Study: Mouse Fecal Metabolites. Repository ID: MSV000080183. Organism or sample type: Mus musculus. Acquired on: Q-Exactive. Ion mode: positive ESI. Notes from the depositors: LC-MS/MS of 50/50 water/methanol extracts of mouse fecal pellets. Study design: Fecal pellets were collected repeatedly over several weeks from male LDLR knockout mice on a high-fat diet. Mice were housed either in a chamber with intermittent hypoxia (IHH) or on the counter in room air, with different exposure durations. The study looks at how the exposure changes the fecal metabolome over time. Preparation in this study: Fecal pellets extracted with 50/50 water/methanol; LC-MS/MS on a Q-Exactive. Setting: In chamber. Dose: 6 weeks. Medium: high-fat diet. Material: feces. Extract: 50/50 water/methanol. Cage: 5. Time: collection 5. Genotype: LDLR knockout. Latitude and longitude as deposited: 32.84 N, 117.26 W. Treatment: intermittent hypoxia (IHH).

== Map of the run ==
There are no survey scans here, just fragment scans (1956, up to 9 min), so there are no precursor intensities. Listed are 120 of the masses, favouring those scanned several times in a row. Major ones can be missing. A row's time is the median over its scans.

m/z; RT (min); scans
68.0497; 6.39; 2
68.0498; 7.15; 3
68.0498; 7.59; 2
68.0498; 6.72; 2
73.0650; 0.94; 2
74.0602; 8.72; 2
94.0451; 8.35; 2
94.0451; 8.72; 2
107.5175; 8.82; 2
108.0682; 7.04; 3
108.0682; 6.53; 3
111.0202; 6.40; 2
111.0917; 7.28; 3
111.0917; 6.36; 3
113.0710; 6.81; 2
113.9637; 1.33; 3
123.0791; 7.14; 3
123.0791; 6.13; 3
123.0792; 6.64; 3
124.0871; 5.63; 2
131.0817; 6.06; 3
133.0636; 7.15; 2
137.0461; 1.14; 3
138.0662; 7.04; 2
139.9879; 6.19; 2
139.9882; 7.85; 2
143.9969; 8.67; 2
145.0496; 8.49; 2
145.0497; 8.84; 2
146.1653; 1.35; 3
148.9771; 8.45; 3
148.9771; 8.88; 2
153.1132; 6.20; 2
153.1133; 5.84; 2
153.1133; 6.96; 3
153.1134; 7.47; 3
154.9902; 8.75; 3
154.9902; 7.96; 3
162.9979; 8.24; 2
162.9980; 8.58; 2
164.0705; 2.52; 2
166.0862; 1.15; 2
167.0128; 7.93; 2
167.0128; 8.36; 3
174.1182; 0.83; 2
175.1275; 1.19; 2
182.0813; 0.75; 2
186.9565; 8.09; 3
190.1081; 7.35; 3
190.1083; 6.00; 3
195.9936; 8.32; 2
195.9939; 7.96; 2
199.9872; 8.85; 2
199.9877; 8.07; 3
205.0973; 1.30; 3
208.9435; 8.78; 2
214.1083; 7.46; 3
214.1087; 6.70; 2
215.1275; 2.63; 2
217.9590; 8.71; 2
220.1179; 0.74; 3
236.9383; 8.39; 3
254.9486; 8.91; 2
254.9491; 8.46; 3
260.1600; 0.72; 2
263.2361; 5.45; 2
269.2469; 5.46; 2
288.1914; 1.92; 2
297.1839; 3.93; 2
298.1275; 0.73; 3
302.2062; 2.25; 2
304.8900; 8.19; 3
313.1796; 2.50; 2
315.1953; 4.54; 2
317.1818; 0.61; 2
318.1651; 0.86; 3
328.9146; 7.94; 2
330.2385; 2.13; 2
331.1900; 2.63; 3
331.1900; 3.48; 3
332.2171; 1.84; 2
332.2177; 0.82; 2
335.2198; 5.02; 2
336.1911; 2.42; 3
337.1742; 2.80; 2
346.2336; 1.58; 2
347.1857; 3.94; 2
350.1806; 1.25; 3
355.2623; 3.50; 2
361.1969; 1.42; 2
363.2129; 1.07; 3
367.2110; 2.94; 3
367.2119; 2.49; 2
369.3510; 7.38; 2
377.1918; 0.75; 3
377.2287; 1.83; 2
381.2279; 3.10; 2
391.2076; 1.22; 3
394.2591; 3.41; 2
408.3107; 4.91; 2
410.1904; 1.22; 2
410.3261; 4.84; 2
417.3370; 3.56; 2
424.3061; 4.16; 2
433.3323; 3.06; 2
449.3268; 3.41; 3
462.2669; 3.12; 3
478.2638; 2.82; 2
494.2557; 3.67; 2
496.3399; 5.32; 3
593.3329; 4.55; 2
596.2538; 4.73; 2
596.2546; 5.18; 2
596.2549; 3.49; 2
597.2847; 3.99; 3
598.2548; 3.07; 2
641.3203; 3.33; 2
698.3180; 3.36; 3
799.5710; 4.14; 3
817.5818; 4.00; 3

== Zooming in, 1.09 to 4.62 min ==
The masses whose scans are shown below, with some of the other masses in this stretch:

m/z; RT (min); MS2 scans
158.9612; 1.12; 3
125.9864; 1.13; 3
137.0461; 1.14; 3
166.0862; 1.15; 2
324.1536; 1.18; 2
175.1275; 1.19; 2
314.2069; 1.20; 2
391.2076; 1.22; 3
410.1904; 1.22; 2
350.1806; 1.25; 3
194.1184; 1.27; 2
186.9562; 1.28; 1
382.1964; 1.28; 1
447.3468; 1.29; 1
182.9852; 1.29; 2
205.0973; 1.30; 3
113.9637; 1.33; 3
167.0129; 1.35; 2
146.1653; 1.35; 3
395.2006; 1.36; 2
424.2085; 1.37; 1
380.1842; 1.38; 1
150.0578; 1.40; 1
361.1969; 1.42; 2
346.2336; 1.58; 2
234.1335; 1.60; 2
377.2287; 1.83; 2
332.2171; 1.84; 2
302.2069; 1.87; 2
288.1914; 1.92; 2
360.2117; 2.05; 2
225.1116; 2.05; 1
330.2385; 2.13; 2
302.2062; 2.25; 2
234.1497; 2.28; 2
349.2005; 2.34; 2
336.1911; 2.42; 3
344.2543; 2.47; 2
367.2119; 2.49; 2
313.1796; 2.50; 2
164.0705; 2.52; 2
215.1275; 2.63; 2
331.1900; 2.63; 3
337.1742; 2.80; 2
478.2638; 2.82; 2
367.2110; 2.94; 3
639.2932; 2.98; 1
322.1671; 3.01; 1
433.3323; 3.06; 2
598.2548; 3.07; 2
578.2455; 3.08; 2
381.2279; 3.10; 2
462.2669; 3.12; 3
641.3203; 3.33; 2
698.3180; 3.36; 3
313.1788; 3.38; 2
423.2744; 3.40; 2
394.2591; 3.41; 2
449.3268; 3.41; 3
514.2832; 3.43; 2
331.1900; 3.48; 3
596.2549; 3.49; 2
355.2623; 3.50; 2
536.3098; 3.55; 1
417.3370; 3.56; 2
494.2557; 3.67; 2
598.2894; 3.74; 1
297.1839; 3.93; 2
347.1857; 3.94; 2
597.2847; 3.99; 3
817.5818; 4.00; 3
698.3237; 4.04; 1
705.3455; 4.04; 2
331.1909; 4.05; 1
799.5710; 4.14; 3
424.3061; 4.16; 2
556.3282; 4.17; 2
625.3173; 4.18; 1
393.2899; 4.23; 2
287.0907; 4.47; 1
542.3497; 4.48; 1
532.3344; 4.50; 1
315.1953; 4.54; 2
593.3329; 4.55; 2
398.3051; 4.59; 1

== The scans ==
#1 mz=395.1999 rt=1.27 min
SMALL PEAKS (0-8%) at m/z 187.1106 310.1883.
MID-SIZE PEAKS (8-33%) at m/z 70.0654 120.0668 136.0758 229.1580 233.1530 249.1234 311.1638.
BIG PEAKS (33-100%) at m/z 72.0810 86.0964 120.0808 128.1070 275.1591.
Best ion formula, uncertain: C16H31N2O9+.
Peak formulas, by exact mass:
m/z 275.1591 C12H23N2O5+
m/z 249.1234 C13H17N2O3+
m/z 233.1530 C15H21O2+
m/z 187.1106 C13H15O+
m/z 136.0758 C8H10NO+
m/z 128.1070 C7H14NO+
m/z 120.0808 C8H10N+
m/z 86.0964 C5H12N+
m/z 72.0810 C4H10N+
m/z 70.0654 C4H8N+

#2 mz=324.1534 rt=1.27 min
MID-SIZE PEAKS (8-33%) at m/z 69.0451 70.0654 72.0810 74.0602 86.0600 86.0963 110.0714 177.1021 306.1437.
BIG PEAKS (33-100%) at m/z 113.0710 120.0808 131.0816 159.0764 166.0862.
[M+H]+ of C15H21N3O5; a weak lead is Gly-Thr-Phe, CC(O)C(NC(=O)CN)C(=O)NC(Cc1ccccc1)C(=O)O or something close to it. Class: Carboxylic acids and derivatives.
Peak formulas, by exact mass:
m/z 306.1437 C15H20N3O4+ loss of H2O
m/z 177.1021 C10H13N2O+
m/z 166.0862 C9H12NO2+
m/z 159.0764 C6H11N2O3+
m/z 131.0816 C5H11N2O2+
m/z 120.0808 C8H10N+
m/z 113.0710 C5H9N2O+
m/z 110.0714 C5H8N3+
m/z 86.0963 C5H12N+
m/z 86.0600 C4H8NO+
m/z 74.0602 C3H8NO+
m/z 72.0810 C4H10N+
m/z 70.0654 C4H8N+
m/z 69.0451 C3H5N2+

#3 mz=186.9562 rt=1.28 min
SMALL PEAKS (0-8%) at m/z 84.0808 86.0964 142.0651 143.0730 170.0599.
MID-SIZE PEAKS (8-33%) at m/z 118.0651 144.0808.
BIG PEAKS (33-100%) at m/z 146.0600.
Likely iron adduct ion: FeC4H5NO4+. This scan alone may not settle the call.

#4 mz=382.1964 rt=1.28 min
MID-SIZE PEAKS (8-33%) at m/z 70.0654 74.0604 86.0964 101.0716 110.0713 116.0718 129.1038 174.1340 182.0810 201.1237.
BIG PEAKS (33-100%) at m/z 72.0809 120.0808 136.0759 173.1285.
[M+H]+ of C18H27N3O6; a weak lead is Leu-Tyr-Ser, CC(C)CC(N)C(=O)NC(Cc1ccc(O)cc1)C(=O)NC(CO)C(=O)O or something close to it. This scan alone may not settle the call.
Peak formulas, by exact mass:
m/z 201.1237 C9H17N2O3+
m/z 182.0810 C9H12NO3+
m/z 173.1285 C8H17N2O2+
m/z 136.0759 C8H10NO+
m/z 120.0808 C8H10N+
m/z 110.0713 C5H8N3+
m/z 101.0716 C4H9N2O+
m/z 86.0964 C5H12N+
m/z 74.0604 C3H8NO+
m/z 72.0809 C4H10N+
m/z 70.0654 C4H8N+

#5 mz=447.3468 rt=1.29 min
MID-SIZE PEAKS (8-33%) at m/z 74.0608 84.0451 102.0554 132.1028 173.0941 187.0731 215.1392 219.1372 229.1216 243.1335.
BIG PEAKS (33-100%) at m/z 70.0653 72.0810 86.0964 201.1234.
By mass alone: 132.1028 C6H14NO2+, 102.0554 C4H8NO2+, 86.0964 C5H12N+, 84.0451 C4H6NO+, 74.0608 C3H8NO+, 72.0810 C4H10N+, 70.0653 C4H8N+. Possible markers: 86.0964 (leucine or isoleucine immonium), 84.0451 (glutamate or glutamine fragment), 70.0653 (proline immonium).

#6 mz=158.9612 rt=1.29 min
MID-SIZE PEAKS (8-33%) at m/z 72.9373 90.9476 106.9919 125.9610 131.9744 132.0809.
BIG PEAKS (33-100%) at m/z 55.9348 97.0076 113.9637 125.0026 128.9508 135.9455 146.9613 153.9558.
Reads as inorganic or metal-containing ion.

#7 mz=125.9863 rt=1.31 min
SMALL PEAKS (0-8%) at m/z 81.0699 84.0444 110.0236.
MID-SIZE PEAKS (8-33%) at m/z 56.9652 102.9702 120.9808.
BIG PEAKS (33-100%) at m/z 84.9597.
Likely calcium adduct ion: CaC3H4NO2+.

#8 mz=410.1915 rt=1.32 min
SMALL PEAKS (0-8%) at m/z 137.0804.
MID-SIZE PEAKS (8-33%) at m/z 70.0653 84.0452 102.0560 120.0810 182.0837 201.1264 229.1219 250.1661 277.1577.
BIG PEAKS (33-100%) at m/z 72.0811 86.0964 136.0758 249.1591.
C19H28N3O7+; most likely C19H27N3O7 as [M+H]+. No structure assigned. Class: Polypeptides.
Peak formulas, by exact mass:
m/z 277.1577 C18H19N3+•
m/z 250.1661 C11H24NO5+
m/z 249.1591 C14H21N2O2+
m/z 229.1219 C15H17O2+
m/z 136.0758 C8H10NO+
m/z 120.0810 C8H10N+
m/z 102.0560 C4H8NO2+
m/z 86.0964 C5H12N+
m/z 84.0452 C4H6NO+
m/z 72.0811 C4H10N+
m/z 70.0653 C4H8N+
Ranked candidates for C19H27N3O7 [M+H]+:
25% Leu-Tyr-Asp, CC(C)CC(N)C(=O)NC(Cc1ccc(O)cc1)C(=O)NC(CC(=O)O)C(=O)O
6% Ile-Tyr-Asp, CCC(C)C(N)C(=O)NC(Cc1ccc(O)cc1)C(=O)NC(CC(=O)O)C(=O)O
69% none of these

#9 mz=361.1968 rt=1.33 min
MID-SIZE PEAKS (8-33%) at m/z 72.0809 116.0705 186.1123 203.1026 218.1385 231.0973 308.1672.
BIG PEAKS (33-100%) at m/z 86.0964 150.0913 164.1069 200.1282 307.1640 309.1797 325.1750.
C16H29N2O7+; most likely C16H28N2O7 as [M+H]+. No structure assigned.
Peak formulas, by exact mass:
m/z 325.1750 C16H25N2O5+ loss of 2 H2O
m/z 307.1640 C16H23N2O4+ loss of 3 H2O
m/z 231.0973 C9H15N2O5+
m/z 218.1385 C10H20NO4+
m/z 203.1026 C8H15N2O4+
m/z 200.1282 C10H18NO3+
m/z 186.1123 C9H16NO3+
m/z 164.1069 C10H14NO+
m/z 150.0913 C9H12NO+
m/z 116.0705 C5H10NO2+
m/z 86.0964 C5H12N+
m/z 72.0809 C4H10N+

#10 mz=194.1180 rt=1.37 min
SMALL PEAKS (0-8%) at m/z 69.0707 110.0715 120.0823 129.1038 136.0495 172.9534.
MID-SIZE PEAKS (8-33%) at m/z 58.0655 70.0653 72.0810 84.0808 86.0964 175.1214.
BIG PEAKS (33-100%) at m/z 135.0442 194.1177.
C11H16NO2+; most likely C11H15NO2 as [M+H]+. No structure assigned.
Peak formulas, by exact mass:
m/z 194.1177 precursor
m/z 135.0442 C8H7O2+ loss of C3H9N
m/z 86.0964 C5H12N+
m/z 84.0808 C5H10N+
m/z 72.0810 C4H10N+
m/z 70.0653 C4H8N+
m/z 69.0707 C5H9+
m/z 58.0655 C3H8N+
Ranked candidates for C11H15NO2 [M+H]+:
7% Butyl 4-aminobenzoate, CCCCOC(=O)c1ccc(N)cc1
3% 3-(2,3-dihydro-1,4-benzodioxin-3-yl)propan-1-amine, NCCCC1COc2ccccc2O1
90% none of these

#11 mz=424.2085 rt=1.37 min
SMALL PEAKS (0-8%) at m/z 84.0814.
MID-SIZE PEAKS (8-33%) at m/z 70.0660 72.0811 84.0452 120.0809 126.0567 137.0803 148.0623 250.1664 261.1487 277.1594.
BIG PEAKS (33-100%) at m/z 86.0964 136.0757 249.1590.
[M+H]+ of C20H29N3O7; a weak lead is Tyr-Leu-Glu, CC(C)CC(NC(=O)C(N)Cc1ccc(O)cc1)C(=O)NC(CCC(=O)O)C(=O)O or something close to it.
Peak formulas, by exact mass:
m/z 261.1487 C16H21O3+
m/z 250.1664 C11H24NO5+
m/z 249.1590 C14H21N2O2+
m/z 148.0623 C8H8N2O+•
m/z 136.0757 C8H10NO+
m/z 120.0809 C8H10N+
m/z 86.0964 C5H12N+
m/z 84.0814 C5H10N+
m/z 84.0452 C4H6NO+
m/z 72.0811 C4H10N+
m/z 70.0660 C4H8N+
Ranked candidates for C20H29N3O7 [M+H]+:
10% Tyr-Leu-Glu, CC(C)CC(NC(=O)C(N)Cc1ccc(O)cc1)C(=O)NC(CCC(=O)O)C(=O)O
4% Leu-Tyr-Glu, CC(C)CC(N)C(=O)NC(Cc1ccc(O)cc1)C(=O)NC(CCC(=O)O)C(=O)O
4% Tyr-Ile-Glu, CCC(C)C(NC(=O)C(N)Cc1ccc(O)cc1)C(=O)NC(CCC(=O)O)C(=O)O
82% none of these

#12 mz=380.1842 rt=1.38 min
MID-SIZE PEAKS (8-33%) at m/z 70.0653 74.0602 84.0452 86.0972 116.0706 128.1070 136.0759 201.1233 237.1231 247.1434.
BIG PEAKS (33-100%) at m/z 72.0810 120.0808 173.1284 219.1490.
Likely Val-Phe-Asp, CC(C)C(N)C(=O)NC(Cc1ccccc1)C(=O)NC(CC(=O)O)C(=O)O or a close isomer (C18H25N3O6, [M+H]+). Class: Polypeptides.
Peak formulas, by exact mass:
m/z 247.1434 C14H19N2O2+
m/z 237.1231 C12H17N2O3+
m/z 219.1490 C13H19N2O+
m/z 201.1233 C9H17N2O3+
m/z 173.1284 C8H17N2O2+
m/z 136.0759 C8H10NO+
m/z 128.1070 C7H14NO+
m/z 120.0808 C8H10N+
m/z 116.0706 C5H10NO2+
m/z 86.0972 C5H12N+
m/z 84.0452 C4H6NO+
m/z 74.0602 C3H8NO+
m/z 72.0810 C4H10N+
m/z 70.0653 C4H8N+

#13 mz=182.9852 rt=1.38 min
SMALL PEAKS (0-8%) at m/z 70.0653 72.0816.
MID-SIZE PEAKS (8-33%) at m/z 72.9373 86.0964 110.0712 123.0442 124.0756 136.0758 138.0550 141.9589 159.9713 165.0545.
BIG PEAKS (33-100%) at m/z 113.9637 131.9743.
Likely iron adduct ion: FeC5H7N2O2+.

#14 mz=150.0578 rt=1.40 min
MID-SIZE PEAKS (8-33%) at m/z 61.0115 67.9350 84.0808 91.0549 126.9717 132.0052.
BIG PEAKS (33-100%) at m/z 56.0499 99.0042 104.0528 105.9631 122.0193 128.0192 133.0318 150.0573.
Composition C5H12NO2S+; not identified further. Some main peaks are unassigned, so the spectrum may be mixed.

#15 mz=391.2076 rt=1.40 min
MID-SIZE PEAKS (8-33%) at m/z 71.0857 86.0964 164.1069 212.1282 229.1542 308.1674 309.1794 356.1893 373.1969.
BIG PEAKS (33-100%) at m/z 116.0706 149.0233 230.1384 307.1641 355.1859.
C17H31N2O8+; most likely C17H30N2O8 as [M+H]+. No structure assigned. Class: Carboxylic acids and derivatives. This scan alone may not settle the call.
Peak formulas, by exact mass:
m/z 373.1969 C17H29N2O7+ loss of H2O
m/z 355.1859 C17H27N2O6+ loss of 2 H2O
m/z 309.1794 C16H25N2O4+
m/z 307.1641 C16H23N2O4+
m/z 230.1384 C11H20NO4+
m/z 229.1542 C11H21N2O3+
m/z 212.1282 C11H18NO3+
m/z 164.1069 C10H14NO+
m/z 149.0233 C8H5O3+
m/z 116.0706 C5H10NO2+
m/z 86.0964 C5H12N+
m/z 71.0857 C5H11+
Ranked candidates for C17H30N2O8 [M+H]+:
13% CC(C)CC(NCC(=O)C(O)C(O)C(O)CO)C(=O)N1CCCC1C(=O)O (in silico)
87% none of these

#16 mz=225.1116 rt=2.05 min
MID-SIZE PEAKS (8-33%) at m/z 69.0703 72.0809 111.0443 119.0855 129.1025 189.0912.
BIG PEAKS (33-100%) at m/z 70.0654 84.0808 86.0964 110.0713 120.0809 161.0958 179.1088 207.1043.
Mass differences fit 2 H2O to 189.0912, CH2O2 + H2O to 161.0958. By mass alone: 120.0809 C8H10N+, 119.0855 C9H11+, 86.0964 C5H12N+, 84.0808 C5H10N+, 72.0809 C4H10N+, 70.0654 C4H8N+, 69.0703 C5H9+. Possible markers: 120.0809 (phenylalanine immonium), 86.0964 (leucine or isoleucine immonium), 84.0808 (lysine or pipecolate immonium).

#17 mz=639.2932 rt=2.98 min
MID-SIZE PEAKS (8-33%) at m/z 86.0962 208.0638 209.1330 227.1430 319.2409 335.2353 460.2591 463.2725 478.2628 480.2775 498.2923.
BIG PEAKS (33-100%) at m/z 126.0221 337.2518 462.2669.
Best ion formula, uncertain: C28H51N2O10S2+.
Peak formulas, by exact mass:
m/z 498.2923 C23H48NO6S2+
m/z 460.2591 C19H42NO9S+
m/z 227.1430 C16H19O+
m/z 208.0638 C7H14NO4S+
m/z 126.0221 C2H8NO3S+
m/z 86.0962 C5H12N+
Ranked candidates for C28H50N2O10S2 [M+H]+:
10% CC(CCC(=O)NCCS(=O)(=O)O)C1CCC2C3C(O)CC4CC(OS(=O)(=O)OCCN)CCC4(C)C3CC(O)C12C (in silico)
90% none of these

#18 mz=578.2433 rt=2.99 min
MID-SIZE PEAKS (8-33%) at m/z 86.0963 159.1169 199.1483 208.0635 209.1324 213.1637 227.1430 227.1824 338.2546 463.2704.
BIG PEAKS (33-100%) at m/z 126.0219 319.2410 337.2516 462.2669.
[M+H-H2O]+ of C26H45NO10S2; a weak lead is 3-Sulfocholyltaurine, CC(CCC(=O)NCCS(=O)(=O)O)C1CCC2C3C(O)CC4CC(OS(=O)(=O)O)CCC4(C)C3CC(O)C12C or something close to it. Class: Steroids and steroid derivatives.
Peak formulas, by exact mass:
m/z 462.2669 C22H40NO9+
m/z 337.2516 C24H33O+
m/z 319.2410 C24H31+
m/z 227.1824 C14H27S+
m/z 227.1430 C16H19O+
m/z 213.1637 C16H21+
m/z 209.1324 C16H17+
m/z 208.0635 C7H14NO4S+
m/z 199.1483 C15H19+
m/z 159.1169 C12H15+
m/z 126.0219 C2H8NO3S+
m/z 86.0963 C5H12N+
Ranked candidates:
20% 3-Sulfocholyltaurine, CC(CCC(=O)NCCS(=O)(=O)O)C1CCC2C3C(O)CC4CC(OS(=O)(=O)O)CCC4(C)C3CC(O)C12C as [M+H-H2O]+
7% CC(CCC(=O)NCCS(=O)(=O)O)C1CCC2C3C(OS(=O)(=O)O)CC4CC(O)CCC4(C)C3CC(O)C12C as [M+H-H2O]+
6% CC(CCC(=O)NCCS(=O)(=O)O)C1CCC2C3C(O)C=C4CC(OS(=O)(=O)O)CCC4(C)C3CCC12C as [M+H]+
67% none of these

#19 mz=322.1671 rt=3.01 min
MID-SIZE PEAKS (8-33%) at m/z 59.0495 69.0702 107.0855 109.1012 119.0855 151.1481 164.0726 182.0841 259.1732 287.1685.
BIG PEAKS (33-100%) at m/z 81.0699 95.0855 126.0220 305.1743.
By mass alone: 151.1481 C11H19+, 119.0855 C9H11+, 109.1012 C8H13+, 107.0855 C8H11+, 95.0855 C7H11+, 81.0699 C6H9+, 69.0702 C5H9+, 59.0495 C3H7O+.

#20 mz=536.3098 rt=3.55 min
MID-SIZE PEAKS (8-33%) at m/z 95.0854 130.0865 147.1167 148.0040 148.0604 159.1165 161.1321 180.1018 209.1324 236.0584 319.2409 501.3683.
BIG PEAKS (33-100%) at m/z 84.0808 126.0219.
Best ion formula, uncertain: C25H47N2O8S+. The selected precursor is its M+1 isotope peak.

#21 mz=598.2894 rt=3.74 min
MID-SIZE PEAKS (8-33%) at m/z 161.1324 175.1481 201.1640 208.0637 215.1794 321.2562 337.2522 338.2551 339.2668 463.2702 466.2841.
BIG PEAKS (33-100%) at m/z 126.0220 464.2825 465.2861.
[M+NH4]+ of C26H45NO9S2; best candidate, uncertain: Taurochenodeoxycholic acid 3-sulfate, CC(CCC(=O)NCCS(=O)(=O)O)C1CCC2C3C(O)CC4CC(OS(=O)(=O)O)CCC4(C)C3CCC12C. The selected precursor is its M+1 isotope peak.

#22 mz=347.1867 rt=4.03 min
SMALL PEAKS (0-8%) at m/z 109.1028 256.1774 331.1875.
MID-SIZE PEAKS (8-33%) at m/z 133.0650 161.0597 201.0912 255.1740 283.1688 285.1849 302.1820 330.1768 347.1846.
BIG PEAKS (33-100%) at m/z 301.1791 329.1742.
C20H27O5+; most likely C20H26O5 as [M+H]+. No structure assigned. Class: Prenol lipids.
Peak formulas, by exact mass:
m/z 347.1846 precursor
m/z 329.1742 C20H25O4+ loss of H2O
m/z 301.1791 C19H25O3+ loss of CH2O2
m/z 285.1849 C19H25O2+ loss of CH2O3
m/z 283.1688 C19H23O2+ loss of CH2O2 + H2O
m/z 255.1740 C18H23O+ loss of C2H4O4
m/z 201.0912 C13H13O2+
m/z 161.0597 C10H9O2+
m/z 133.0650 C9H9O+

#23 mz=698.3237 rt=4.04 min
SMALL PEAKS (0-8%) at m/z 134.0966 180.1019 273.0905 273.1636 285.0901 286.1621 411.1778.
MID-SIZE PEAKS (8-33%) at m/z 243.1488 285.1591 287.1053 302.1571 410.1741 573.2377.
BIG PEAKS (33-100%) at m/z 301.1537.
C35H48N5O8S+; most likely C35H47N5O8S as [M+H]+. No structure assigned. Class: Tetrapyrroles and derivatives.
Peak formulas, by exact mass:
m/z 573.2377 C28H37N4O7S+
m/z 243.1488 C15H19N2O+
m/z 180.1019 C10H14NO2+
m/z 134.0966 C9H12N+
Ranked candidates for C35H47N5O8S [M+H]+:
6% C=CC1=C(C)C(Cc2[nH]c(Cc3[nH]c(CC4NC(=O)C(C)=C4CC)c(C)c3CCC(=O)NCCS(=O)(=O)O)c(CCC(=O)O)c2C)NC1=O (in silico)
4% C=CC1=C(C)C(Cc2[nH]c(Cc3[nH]c(CC4NC(=O)C(CC)=C4C)c(C)c3CCC(=O)NCCS(=O)(=O)O)c(CCC(=O)O)c2C)NC1=O (in silico)
90% none of these

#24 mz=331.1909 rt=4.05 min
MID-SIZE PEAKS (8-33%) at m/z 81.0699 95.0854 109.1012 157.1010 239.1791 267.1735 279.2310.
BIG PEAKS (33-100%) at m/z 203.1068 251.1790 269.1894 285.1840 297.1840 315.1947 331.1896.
Composition C20H27O4+; not identified further.
Peak formulas, by exact mass:
m/z 331.1896 precursor
m/z 285.1840 C19H25O2+ loss of CH2O2
m/z 269.1894 C19H25O+ loss of CH2O3
m/z 267.1735 C19H23O+ loss of CH2O2 + H2O
m/z 251.1790 C19H23+ loss of CH4O4
m/z 239.1791 C18H23+ loss of C2H4O4
m/z 203.1068 C13H15O2+
m/z 157.1010 C12H13+
m/z 109.1012 C8H13+
m/z 95.0854 C7H11+
m/z 81.0699 C6H9+

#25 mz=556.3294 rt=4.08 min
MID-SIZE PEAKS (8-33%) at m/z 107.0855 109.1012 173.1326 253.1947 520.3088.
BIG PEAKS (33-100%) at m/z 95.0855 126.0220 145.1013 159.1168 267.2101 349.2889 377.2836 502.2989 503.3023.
C29H50NO7S+; most likely C29H49NO7S as [M+H]+. No structure assigned. Class: Steroids and steroid derivatives.
Peak formulas, by exact mass:
m/z 520.3088 C29H46NO5S+ loss of 2 H2O
m/z 502.2989 C29H44NO4S+ loss of 3 H2O
m/z 377.2836 C27H37O+
m/z 349.2889 C26H37+
m/z 267.2101 C20H27+
m/z 253.1947 C19H25+
m/z 173.1326 C13H17+
m/z 159.1168 C12H15+
m/z 145.1013 C11H13+
m/z 126.0220 C2H8NO3S+
m/z 109.1012 C8H13+
m/z 107.0855 C8H11+
m/z 95.0855 C7H11+

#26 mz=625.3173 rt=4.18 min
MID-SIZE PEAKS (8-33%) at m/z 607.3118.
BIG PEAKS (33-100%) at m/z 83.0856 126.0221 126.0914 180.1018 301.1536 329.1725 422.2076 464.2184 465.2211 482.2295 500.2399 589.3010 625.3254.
Best ion formula, uncertain: C33H45N4O8+. Class: Tetrapyrroles and derivatives.
Peak formulas, by exact mass:
m/z 625.3254 precursor
m/z 607.3118 C33H43N4O7+ loss of H2O
m/z 589.3010 C33H41N4O6+ loss of 2 H2O
m/z 464.2184 C26H30N3O5+
m/z 422.2076 C24H28N3O4+
m/z 329.1725 C15H25N2O6+
m/z 301.1536 C17H21N2O3+
m/z 180.1018 C10H14NO2+
m/z 126.0914 C7H12NO+
m/z 83.0856 C6H11+

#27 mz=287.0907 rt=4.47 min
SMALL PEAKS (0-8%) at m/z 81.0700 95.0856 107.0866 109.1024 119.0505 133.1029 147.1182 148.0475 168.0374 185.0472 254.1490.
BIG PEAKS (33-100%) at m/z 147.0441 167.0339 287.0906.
Likely Sakuranetin, COc1cc(O)c2c(c1)OC(c1ccc(O)cc1)CC2=O (C16H14O5, [M+H]+). Class: Flavonoids.
Peak formulas, by exact mass:
m/z 287.0906 precursor
m/z 167.0339 C8H7O4+
m/z 147.0441 C9H7O2+
m/z 107.0866 C8H11+
m/z 81.0700 C6H9+
Ranked candidates for C16H14O5 [M+H]+:
72% Sakuranetin, COc1cc(O)c2c(c1)OC(c1ccc(O)cc1)CC2=O
28% none of these

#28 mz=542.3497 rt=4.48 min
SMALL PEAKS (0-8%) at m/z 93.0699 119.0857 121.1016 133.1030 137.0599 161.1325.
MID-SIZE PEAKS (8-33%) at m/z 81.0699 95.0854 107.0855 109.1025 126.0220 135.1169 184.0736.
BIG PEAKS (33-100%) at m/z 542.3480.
Formula C29H51NO6S ([M+H]+), rings plus double bonds: 5. No structure assigned.
Peak formulas, by exact mass:
m/z 542.3480 precursor
m/z 161.1325 C12H17+
m/z 137.0599 C8H9O2+
m/z 135.1169 C10H15+
m/z 126.0220 C2H8NO3S+
m/z 121.1016 C9H13+
m/z 119.0857 C9H11+
m/z 107.0855 C8H11+
m/z 95.0854 C7H11+
m/z 93.0699 C7H9+
m/z 81.0699 C6H9+

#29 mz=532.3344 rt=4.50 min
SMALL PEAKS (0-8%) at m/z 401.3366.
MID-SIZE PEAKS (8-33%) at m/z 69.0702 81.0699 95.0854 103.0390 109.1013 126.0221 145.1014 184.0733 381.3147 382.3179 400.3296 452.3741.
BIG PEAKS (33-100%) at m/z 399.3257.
By mass alone: 145.1014 C11H13+, 109.1013 C8H13+, 103.0390 C4H7O3+, 95.0854 C7H11+, 81.0699 C6H9+, 69.0702 C5H9+.

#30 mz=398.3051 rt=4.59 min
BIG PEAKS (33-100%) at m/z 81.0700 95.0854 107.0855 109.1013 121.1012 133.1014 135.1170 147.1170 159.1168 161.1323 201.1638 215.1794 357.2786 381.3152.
Best ion formula, uncertain: C26H40NO2+.
Peak formulas, by exact mass:
m/z 357.2786 C24H37O2+ loss of C2H3N
m/z 215.1794 C16H23+
m/z 201.1638 C15H21+
m/z 161.1323 C12H17+
m/z 159.1168 C12H15+
m/z 147.1170 C11H15+
m/z 135.1170 C10H15+
m/z 133.1014 C10H13+
m/z 121.1012 C9H13+
m/z 109.1013 C8H13+
m/z 107.0855 C8H11+
m/z 95.0854 C7H11+
m/z 81.0700 C6H9+

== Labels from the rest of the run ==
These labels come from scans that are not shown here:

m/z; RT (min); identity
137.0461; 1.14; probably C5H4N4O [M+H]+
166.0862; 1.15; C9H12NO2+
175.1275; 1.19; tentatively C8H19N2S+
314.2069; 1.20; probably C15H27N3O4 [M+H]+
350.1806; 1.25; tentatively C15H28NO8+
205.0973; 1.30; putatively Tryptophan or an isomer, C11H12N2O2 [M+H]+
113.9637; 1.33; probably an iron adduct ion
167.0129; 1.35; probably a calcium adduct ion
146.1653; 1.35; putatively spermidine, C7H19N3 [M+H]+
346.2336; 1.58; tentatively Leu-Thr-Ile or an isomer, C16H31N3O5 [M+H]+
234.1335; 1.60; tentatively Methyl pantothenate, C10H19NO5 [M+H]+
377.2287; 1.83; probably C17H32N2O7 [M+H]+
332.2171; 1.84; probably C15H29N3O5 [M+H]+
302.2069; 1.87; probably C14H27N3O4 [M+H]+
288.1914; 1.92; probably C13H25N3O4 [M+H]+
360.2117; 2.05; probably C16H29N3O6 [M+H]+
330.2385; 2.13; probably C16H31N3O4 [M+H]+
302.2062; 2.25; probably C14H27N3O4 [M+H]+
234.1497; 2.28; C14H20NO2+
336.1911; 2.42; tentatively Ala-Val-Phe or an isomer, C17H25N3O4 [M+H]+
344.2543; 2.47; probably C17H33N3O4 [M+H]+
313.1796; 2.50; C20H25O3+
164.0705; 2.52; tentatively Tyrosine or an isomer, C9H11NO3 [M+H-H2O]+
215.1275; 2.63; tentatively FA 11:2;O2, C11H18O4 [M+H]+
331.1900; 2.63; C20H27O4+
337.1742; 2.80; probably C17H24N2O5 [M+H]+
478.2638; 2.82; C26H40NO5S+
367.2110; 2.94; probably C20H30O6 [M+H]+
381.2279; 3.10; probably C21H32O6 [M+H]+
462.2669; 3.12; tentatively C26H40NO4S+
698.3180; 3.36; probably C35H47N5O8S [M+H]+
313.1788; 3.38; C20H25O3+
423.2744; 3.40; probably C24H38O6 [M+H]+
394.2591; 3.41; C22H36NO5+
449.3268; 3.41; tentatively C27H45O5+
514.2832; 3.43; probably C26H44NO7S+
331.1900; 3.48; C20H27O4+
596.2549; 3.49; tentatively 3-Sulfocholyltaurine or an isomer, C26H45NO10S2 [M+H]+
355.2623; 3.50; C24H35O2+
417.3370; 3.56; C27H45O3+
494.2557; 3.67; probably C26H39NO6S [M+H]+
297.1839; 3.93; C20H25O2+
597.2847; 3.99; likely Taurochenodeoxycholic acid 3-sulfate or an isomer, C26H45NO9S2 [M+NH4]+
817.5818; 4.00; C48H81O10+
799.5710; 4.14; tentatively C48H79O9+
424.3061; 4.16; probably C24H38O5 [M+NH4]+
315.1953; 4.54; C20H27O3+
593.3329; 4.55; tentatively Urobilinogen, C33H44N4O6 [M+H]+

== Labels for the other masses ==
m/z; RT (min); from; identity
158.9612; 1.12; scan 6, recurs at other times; probably an inorganic or metal-containing ion (perhaps background, or a peak's tail)
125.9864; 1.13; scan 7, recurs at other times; probably a calcium adduct ion (perhaps background, or a peak's tail)
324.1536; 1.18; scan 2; tentatively Gly-Thr-Phe or an isomer, C15H21N3O5 [M+H]+
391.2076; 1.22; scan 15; probably C17H30N2O8 [M+H]+
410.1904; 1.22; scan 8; probably C19H27N3O7 [M+H]+
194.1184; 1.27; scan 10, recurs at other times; probably C11H15NO2 [M+H]+ (perhaps background, or a peak's tail)
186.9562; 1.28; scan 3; probably an iron adduct ion
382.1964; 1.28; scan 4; tentatively Leu-Tyr-Ser or an isomer, C18H27N3O6 [M+H]+
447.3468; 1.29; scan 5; no label
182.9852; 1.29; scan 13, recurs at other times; probably an iron adduct ion (perhaps background, or a peak's tail)
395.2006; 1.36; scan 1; tentatively C16H31N2O9+
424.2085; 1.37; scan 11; tentatively Tyr-Leu-Glu or an isomer, C20H29N3O7 [M+H]+
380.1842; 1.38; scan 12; likely Val-Phe-Asp or an isomer, C18H25N3O6 [M+H]+
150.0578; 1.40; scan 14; probably C5H12NO2S+ (the spectrum may be mixed)
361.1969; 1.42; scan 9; probably C16H28N2O7 [M+H]+
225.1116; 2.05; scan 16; no label
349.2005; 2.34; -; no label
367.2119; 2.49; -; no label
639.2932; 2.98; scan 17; tentatively C28H51N2O10S2+
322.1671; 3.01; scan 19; no label
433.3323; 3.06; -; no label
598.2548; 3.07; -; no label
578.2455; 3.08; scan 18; tentatively 3-Sulfocholyltaurine or an isomer, C26H45NO10S2 [M+H-H2O]+
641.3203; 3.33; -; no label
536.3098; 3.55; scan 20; perhaps an isotope peak of C25H47N2O8S+
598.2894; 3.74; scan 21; perhaps an isotope peak of C26H49N2O9S2+
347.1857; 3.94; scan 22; probably C20H26O5 [M+H]+
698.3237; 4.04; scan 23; probably C35H47N5O8S [M+H]+
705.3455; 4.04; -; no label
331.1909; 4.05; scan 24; C20H27O4+
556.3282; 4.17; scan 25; probably C29H49NO7S [M+H]+
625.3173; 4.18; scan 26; tentatively C33H45N4O8+
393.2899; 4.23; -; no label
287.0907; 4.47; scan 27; likely Sakuranetin, C16H14O5 [M+H]+
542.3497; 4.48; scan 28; probably C29H51NO6S [M+H]+
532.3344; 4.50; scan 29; no label
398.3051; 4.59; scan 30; tentatively C26H40NO2+